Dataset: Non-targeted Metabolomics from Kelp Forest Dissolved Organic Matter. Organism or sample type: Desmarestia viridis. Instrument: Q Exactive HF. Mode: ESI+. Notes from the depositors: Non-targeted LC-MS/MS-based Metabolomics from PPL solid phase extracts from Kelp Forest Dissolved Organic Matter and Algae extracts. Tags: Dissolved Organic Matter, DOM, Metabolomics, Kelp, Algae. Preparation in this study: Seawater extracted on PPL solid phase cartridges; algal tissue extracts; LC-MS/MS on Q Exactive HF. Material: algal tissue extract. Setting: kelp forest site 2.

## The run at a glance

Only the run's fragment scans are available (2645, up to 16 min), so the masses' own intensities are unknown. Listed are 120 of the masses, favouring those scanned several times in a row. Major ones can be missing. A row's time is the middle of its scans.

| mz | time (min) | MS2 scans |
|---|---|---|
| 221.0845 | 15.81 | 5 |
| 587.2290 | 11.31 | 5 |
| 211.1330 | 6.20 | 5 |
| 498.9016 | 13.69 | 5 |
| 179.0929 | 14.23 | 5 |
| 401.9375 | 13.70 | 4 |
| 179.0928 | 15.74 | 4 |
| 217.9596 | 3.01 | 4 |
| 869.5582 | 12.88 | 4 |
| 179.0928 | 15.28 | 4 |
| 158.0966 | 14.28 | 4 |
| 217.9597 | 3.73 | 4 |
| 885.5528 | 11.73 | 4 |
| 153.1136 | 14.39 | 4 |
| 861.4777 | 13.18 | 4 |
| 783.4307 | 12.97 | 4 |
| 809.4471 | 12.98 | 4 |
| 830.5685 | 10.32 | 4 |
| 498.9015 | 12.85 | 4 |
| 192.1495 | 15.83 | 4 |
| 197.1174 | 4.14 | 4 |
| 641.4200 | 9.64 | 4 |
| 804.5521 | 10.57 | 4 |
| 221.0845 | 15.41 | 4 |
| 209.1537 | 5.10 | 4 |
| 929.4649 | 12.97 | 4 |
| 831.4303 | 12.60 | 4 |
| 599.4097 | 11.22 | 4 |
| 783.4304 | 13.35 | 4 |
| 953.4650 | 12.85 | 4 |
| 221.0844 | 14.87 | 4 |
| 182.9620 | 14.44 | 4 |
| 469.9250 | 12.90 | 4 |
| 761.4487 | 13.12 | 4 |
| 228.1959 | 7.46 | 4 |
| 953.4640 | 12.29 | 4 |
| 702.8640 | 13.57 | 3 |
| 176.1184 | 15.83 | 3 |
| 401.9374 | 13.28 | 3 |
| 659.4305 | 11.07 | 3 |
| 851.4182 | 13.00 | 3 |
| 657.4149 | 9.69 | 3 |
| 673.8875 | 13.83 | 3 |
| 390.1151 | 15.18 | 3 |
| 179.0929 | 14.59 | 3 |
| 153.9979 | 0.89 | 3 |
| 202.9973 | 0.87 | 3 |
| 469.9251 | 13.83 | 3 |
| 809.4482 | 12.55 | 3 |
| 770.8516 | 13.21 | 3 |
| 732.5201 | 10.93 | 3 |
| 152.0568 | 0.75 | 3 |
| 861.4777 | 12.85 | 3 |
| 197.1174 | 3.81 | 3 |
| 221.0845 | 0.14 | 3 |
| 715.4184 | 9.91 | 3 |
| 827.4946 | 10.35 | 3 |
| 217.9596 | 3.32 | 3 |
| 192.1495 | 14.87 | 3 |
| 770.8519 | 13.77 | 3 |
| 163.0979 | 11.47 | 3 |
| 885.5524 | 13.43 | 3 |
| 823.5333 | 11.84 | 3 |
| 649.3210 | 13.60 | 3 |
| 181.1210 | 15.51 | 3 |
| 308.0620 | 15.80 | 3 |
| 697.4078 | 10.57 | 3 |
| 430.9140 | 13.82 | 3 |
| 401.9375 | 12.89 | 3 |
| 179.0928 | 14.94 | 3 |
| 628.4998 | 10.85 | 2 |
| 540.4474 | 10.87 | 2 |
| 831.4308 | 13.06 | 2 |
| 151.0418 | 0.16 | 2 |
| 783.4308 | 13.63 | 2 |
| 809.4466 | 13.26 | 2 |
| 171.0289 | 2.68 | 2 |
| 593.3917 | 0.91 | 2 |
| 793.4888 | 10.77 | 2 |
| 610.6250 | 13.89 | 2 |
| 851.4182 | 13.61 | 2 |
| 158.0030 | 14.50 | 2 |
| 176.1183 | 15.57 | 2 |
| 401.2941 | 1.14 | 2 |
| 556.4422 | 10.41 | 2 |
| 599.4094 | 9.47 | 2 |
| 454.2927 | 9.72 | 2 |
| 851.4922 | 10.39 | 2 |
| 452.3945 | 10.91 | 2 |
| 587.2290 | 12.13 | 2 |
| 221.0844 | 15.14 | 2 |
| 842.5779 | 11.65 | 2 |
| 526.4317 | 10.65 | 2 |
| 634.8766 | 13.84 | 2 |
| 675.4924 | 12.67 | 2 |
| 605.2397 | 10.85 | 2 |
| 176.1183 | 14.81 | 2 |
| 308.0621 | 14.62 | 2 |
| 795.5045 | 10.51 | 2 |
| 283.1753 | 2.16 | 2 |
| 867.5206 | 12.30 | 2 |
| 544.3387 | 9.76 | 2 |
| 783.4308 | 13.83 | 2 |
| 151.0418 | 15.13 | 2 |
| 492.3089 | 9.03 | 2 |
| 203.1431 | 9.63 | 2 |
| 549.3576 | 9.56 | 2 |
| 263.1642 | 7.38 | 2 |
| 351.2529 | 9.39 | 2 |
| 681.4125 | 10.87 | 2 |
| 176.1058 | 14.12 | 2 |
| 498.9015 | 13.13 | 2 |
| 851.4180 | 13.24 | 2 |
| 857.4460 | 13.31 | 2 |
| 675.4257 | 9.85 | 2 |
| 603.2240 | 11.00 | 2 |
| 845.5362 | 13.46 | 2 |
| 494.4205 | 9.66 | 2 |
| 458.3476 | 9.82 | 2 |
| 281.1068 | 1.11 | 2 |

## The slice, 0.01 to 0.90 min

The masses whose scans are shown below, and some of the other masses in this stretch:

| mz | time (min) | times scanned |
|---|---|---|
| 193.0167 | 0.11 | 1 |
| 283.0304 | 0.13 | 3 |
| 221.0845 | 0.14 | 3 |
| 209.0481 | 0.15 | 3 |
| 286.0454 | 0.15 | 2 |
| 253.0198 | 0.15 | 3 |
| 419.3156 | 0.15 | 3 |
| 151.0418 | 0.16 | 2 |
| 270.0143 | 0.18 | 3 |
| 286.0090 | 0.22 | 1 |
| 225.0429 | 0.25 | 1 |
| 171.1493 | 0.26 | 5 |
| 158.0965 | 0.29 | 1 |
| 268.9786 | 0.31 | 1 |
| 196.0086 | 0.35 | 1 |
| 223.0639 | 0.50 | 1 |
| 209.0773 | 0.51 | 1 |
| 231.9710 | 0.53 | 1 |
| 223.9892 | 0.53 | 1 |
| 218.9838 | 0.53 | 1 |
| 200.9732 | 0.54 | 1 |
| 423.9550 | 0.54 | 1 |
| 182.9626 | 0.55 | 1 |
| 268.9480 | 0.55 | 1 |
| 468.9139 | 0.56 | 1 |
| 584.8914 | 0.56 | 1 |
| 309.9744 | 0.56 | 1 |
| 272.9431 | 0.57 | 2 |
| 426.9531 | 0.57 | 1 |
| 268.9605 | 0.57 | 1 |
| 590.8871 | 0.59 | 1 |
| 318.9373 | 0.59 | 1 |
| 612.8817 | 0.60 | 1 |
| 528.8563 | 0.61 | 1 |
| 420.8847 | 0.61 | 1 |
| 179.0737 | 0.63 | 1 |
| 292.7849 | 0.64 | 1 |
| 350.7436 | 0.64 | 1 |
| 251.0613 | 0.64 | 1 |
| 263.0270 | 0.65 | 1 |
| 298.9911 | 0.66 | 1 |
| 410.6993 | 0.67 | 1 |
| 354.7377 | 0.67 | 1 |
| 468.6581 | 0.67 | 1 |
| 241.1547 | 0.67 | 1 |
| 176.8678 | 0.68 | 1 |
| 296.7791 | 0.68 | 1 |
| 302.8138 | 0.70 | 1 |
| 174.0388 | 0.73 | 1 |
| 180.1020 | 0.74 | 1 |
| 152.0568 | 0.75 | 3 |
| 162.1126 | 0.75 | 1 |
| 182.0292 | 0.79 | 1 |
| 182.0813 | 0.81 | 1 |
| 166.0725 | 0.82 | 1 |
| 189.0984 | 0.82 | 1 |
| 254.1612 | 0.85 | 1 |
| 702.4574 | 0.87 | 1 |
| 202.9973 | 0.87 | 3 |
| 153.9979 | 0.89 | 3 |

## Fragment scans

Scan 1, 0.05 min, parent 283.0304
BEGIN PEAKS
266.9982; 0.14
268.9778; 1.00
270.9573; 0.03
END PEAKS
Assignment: Reads as inorganic or metal-containing ion.

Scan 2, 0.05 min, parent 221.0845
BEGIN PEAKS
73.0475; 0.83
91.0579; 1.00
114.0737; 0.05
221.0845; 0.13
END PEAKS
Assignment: Reads as metal adduct ion.

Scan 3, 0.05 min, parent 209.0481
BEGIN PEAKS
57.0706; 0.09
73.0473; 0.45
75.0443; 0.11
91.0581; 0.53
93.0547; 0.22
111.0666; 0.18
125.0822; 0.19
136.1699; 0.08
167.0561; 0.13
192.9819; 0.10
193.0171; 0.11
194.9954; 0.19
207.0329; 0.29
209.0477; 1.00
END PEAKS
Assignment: Reads as metal adduct ion.

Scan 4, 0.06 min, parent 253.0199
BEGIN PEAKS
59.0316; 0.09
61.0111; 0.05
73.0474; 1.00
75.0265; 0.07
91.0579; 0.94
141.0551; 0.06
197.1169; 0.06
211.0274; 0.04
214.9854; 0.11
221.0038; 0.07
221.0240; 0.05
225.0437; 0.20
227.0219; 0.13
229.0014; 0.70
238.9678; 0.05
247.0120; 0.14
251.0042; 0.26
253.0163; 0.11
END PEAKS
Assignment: Probably not a sample metabolite as such: iron adduct ion, FeC7H17O4S+.

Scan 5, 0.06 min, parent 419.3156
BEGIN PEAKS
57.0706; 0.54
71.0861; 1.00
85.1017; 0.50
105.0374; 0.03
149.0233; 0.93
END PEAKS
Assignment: C26H43O4+; most likely C26H42O4 as [M+H]+. No structure assigned. Class: Benzene and substituted derivatives.
Fragment ions: 149.0233: C8H5O3+; 85.1017: C6H13+; 71.0861: C5H11+; 57.0706: C4H9+

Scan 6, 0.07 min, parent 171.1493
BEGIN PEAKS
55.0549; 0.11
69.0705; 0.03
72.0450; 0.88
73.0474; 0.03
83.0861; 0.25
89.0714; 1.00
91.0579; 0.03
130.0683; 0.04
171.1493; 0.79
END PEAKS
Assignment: C9H19N2O+; most likely C9H18N2O as [M+H]+. No structure assigned.
Structure candidates for C9H18N2O [M+H]+, most likely first: 3-Cyclohexyl-1,1-dimethylurea, CN(C)C(=O)NC1CCCCC1 (0.14); something else (0.86)
Fragment ions: 171.1493: precursor; 89.0714: C3H9N2O+; 83.0861: C6H11+; 72.0450: C3H6NO+; 55.0549: C4H7+

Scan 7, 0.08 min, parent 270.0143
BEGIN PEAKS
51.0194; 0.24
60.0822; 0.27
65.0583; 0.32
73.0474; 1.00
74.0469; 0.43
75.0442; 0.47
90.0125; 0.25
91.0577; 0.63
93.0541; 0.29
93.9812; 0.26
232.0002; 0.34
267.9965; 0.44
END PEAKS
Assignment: Reads as siloxane background ion. A better scan would help confirm this.

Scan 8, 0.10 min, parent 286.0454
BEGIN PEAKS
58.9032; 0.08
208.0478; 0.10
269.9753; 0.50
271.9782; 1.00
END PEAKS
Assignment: Reads as inorganic or metal-containing ion. A better scan would help confirm this.

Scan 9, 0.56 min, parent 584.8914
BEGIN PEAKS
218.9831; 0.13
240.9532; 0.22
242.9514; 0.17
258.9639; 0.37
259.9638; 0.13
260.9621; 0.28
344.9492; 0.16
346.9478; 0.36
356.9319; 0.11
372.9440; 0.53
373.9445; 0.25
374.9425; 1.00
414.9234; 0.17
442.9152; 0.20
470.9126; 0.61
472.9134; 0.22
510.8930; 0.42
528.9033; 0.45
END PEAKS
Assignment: Reads as inorganic or metal-containing ion.

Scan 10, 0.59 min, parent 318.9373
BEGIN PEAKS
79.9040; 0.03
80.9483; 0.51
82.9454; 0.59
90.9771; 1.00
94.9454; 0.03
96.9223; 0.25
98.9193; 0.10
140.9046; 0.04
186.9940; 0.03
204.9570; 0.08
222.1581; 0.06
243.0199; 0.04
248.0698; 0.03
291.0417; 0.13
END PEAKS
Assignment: Reads as inorganic or metal-containing ion.

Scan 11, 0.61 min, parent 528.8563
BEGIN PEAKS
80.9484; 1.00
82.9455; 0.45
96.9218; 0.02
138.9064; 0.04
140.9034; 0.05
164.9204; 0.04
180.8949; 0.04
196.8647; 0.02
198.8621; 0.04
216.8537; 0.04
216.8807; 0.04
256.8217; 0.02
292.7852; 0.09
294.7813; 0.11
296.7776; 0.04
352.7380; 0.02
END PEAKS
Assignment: Reads as inorganic or metal-containing ion.

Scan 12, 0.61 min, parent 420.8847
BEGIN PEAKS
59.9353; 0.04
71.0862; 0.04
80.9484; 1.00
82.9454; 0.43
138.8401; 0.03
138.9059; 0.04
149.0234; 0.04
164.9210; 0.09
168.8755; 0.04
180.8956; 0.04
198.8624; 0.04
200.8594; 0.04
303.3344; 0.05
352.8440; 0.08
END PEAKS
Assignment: Reads as inorganic or metal-containing ion.

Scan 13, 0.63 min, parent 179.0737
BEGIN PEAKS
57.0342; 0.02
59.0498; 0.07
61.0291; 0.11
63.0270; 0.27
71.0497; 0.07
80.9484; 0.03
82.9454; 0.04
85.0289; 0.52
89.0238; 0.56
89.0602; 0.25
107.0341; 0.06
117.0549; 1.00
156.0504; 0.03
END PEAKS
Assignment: C7H15O3S+; most likely C7H15O3S as [M]+. No structure assigned. A better scan would help confirm this.
Structure candidates for C7H15O3S [M]+, most likely first: 4-dimethylsulfonio-2-methoxybutyrate, COC(CC[S+](C)C)C(=O)O (0.19); COC(=O)C(O)CC[S+](C)C (in silico) (0.14); something else (0.67)
Fragment ions: 117.0549: C5H9O3+; 89.0602: C4H9O2+; 89.0238: C3H5O3+; 85.0289: C4H5O2+; 71.0497: C4H7O+; 63.0270: C2H7S+; 61.0291: C2H5O2+; 59.0498: C3H7O+

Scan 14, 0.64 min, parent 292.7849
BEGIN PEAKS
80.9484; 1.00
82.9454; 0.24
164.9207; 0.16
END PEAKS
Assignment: Reads as inorganic or metal-containing ion.

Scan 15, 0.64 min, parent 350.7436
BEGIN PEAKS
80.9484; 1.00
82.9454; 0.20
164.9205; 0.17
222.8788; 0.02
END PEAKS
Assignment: Reads as inorganic or metal-containing ion.

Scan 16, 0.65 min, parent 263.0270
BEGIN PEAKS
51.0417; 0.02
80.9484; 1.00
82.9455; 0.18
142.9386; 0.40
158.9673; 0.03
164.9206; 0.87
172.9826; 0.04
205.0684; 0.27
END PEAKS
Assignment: Reads as inorganic or metal-containing ion.

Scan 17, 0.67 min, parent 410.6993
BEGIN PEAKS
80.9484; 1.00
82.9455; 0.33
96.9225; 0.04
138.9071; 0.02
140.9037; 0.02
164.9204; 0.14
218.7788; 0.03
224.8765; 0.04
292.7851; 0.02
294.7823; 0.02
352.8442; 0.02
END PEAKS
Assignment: Reads as inorganic or metal-containing ion.

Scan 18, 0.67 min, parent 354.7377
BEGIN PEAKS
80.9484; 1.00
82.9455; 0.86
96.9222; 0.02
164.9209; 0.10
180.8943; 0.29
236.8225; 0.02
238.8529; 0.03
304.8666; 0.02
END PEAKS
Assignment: Reads as inorganic or metal-containing ion.

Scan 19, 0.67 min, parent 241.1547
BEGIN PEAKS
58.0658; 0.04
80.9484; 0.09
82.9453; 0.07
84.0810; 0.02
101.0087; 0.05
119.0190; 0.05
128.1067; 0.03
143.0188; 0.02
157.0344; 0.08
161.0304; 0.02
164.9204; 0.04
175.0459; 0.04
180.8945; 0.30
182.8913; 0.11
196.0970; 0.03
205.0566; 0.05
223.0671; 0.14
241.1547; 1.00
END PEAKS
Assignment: Tentative composition C12H21N2O3+. Another ion of the same compound would help confirm this.

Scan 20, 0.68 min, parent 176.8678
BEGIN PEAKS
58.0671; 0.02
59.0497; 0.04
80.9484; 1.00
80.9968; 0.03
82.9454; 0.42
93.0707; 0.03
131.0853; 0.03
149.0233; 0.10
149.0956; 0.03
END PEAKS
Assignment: Reads as inorganic or metal-containing ion.

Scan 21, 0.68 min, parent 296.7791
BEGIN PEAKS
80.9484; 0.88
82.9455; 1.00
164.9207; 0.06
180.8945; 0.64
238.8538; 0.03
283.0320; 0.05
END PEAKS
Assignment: Reads as inorganic or metal-containing ion.

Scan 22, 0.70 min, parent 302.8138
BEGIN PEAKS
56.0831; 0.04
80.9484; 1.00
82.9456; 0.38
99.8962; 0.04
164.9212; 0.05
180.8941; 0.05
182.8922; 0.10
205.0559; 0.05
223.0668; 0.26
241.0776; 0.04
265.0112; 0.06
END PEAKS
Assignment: Reads as inorganic or metal-containing ion.

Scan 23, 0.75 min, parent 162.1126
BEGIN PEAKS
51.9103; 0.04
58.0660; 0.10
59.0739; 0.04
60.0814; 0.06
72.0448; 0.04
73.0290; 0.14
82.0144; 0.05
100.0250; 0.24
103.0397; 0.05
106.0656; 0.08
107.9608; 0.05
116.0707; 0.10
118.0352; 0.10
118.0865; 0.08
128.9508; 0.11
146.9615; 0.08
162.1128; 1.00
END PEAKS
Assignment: Tentative composition C7H16NO3+.

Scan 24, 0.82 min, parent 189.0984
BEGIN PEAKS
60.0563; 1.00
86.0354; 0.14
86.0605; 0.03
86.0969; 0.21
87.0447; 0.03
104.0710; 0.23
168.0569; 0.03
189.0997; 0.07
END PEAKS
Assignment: C6H13N4O3+; most likely C6H12N4O3 as [M+H]+. No structure assigned. Class: Carboxylic acids and derivatives.
Structure candidates for C6H12N4O3 [M+H]+, most likely first: ethyl 2-(diaminomethylidenecarbamoylamino)acetate, CCOC(=O)CNC(=O)N=C(N)N (0.17); 4-(diaminomethylidenecarbamoylamino)butanoic acid, N=C(N)NC(=O)NCCCC(=O)O (0.12); something else (0.71)
Fragment ions: 189.0997: precursor; 104.0710: C4H10NO2+; 86.0969: C5H12N+

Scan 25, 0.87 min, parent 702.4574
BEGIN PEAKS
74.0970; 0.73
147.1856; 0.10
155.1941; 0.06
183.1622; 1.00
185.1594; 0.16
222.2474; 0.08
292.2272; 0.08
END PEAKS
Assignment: Small ions: 74.0970 C4H12N+. Formula candidates: C40H64NO9+, score 0.26.

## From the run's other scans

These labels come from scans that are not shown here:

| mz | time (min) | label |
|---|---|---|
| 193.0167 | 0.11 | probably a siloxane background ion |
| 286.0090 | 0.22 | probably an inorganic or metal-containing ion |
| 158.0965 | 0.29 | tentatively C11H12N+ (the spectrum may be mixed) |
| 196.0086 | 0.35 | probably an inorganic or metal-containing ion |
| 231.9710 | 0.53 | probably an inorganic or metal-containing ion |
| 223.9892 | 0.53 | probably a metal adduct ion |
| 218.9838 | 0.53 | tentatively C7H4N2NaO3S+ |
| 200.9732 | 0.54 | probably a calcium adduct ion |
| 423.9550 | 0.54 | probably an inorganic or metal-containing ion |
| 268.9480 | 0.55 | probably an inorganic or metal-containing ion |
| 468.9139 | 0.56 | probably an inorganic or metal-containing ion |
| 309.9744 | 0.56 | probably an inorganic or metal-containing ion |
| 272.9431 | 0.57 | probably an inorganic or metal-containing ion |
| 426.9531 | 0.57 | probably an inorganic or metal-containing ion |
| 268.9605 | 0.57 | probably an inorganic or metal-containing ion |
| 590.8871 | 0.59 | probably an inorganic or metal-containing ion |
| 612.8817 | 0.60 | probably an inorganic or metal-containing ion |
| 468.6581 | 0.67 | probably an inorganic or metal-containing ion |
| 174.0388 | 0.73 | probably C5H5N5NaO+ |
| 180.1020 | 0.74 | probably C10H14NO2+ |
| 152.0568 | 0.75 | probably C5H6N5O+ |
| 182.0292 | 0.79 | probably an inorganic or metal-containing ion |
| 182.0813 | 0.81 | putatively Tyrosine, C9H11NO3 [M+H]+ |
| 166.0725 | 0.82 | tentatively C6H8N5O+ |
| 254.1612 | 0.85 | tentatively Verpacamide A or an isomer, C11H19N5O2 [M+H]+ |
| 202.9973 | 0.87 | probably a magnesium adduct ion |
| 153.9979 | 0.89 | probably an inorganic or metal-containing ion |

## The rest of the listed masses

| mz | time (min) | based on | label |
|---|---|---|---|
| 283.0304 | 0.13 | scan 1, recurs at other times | probably an inorganic or metal-containing ion (perhaps background, or a peak's tail) |
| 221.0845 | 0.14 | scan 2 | probably a metal adduct ion |
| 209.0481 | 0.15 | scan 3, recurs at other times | probably a metal adduct ion (perhaps background, or a peak's tail) |
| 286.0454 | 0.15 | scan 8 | probably an inorganic or metal-containing ion |
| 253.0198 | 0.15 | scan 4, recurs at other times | probably an iron adduct ion (perhaps background, or a peak's tail) |
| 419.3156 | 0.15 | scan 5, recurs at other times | probably C26H42O4 [M+H]+ (perhaps background, or a peak's tail) |
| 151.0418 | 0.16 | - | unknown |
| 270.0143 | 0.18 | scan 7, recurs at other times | probably a siloxane background ion (perhaps background, or a peak's tail) |
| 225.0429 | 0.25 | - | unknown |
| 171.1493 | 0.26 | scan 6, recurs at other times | probably C9H18N2O [M+H]+ (perhaps background, or a peak's tail) |
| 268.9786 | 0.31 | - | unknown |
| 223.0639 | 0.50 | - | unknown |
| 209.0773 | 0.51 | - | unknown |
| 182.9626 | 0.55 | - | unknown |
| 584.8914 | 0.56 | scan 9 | probably an inorganic or metal-containing ion |
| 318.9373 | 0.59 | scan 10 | probably an inorganic or metal-containing ion |
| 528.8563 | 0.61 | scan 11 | probably an inorganic or metal-containing ion |
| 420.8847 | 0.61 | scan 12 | probably an inorganic or metal-containing ion |
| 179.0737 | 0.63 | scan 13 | probably C7H15O3S [M]+ |
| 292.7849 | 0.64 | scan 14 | probably an inorganic or metal-containing ion |
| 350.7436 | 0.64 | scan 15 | probably an inorganic or metal-containing ion |
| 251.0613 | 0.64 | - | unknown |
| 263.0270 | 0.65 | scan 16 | probably an inorganic or metal-containing ion |
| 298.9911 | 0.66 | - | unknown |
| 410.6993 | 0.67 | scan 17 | probably an inorganic or metal-containing ion |
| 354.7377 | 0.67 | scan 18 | probably an inorganic or metal-containing ion |
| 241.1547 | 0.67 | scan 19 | tentatively C12H21N2O3+ |
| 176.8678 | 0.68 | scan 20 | probably an inorganic or metal-containing ion |
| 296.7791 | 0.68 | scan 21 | probably an inorganic or metal-containing ion |
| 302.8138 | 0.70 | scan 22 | probably an inorganic or metal-containing ion |
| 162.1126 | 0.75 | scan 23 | tentatively C7H16NO3+ |
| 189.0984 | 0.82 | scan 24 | probably C6H12N4O3 [M+H]+ |
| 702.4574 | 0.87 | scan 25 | unknown |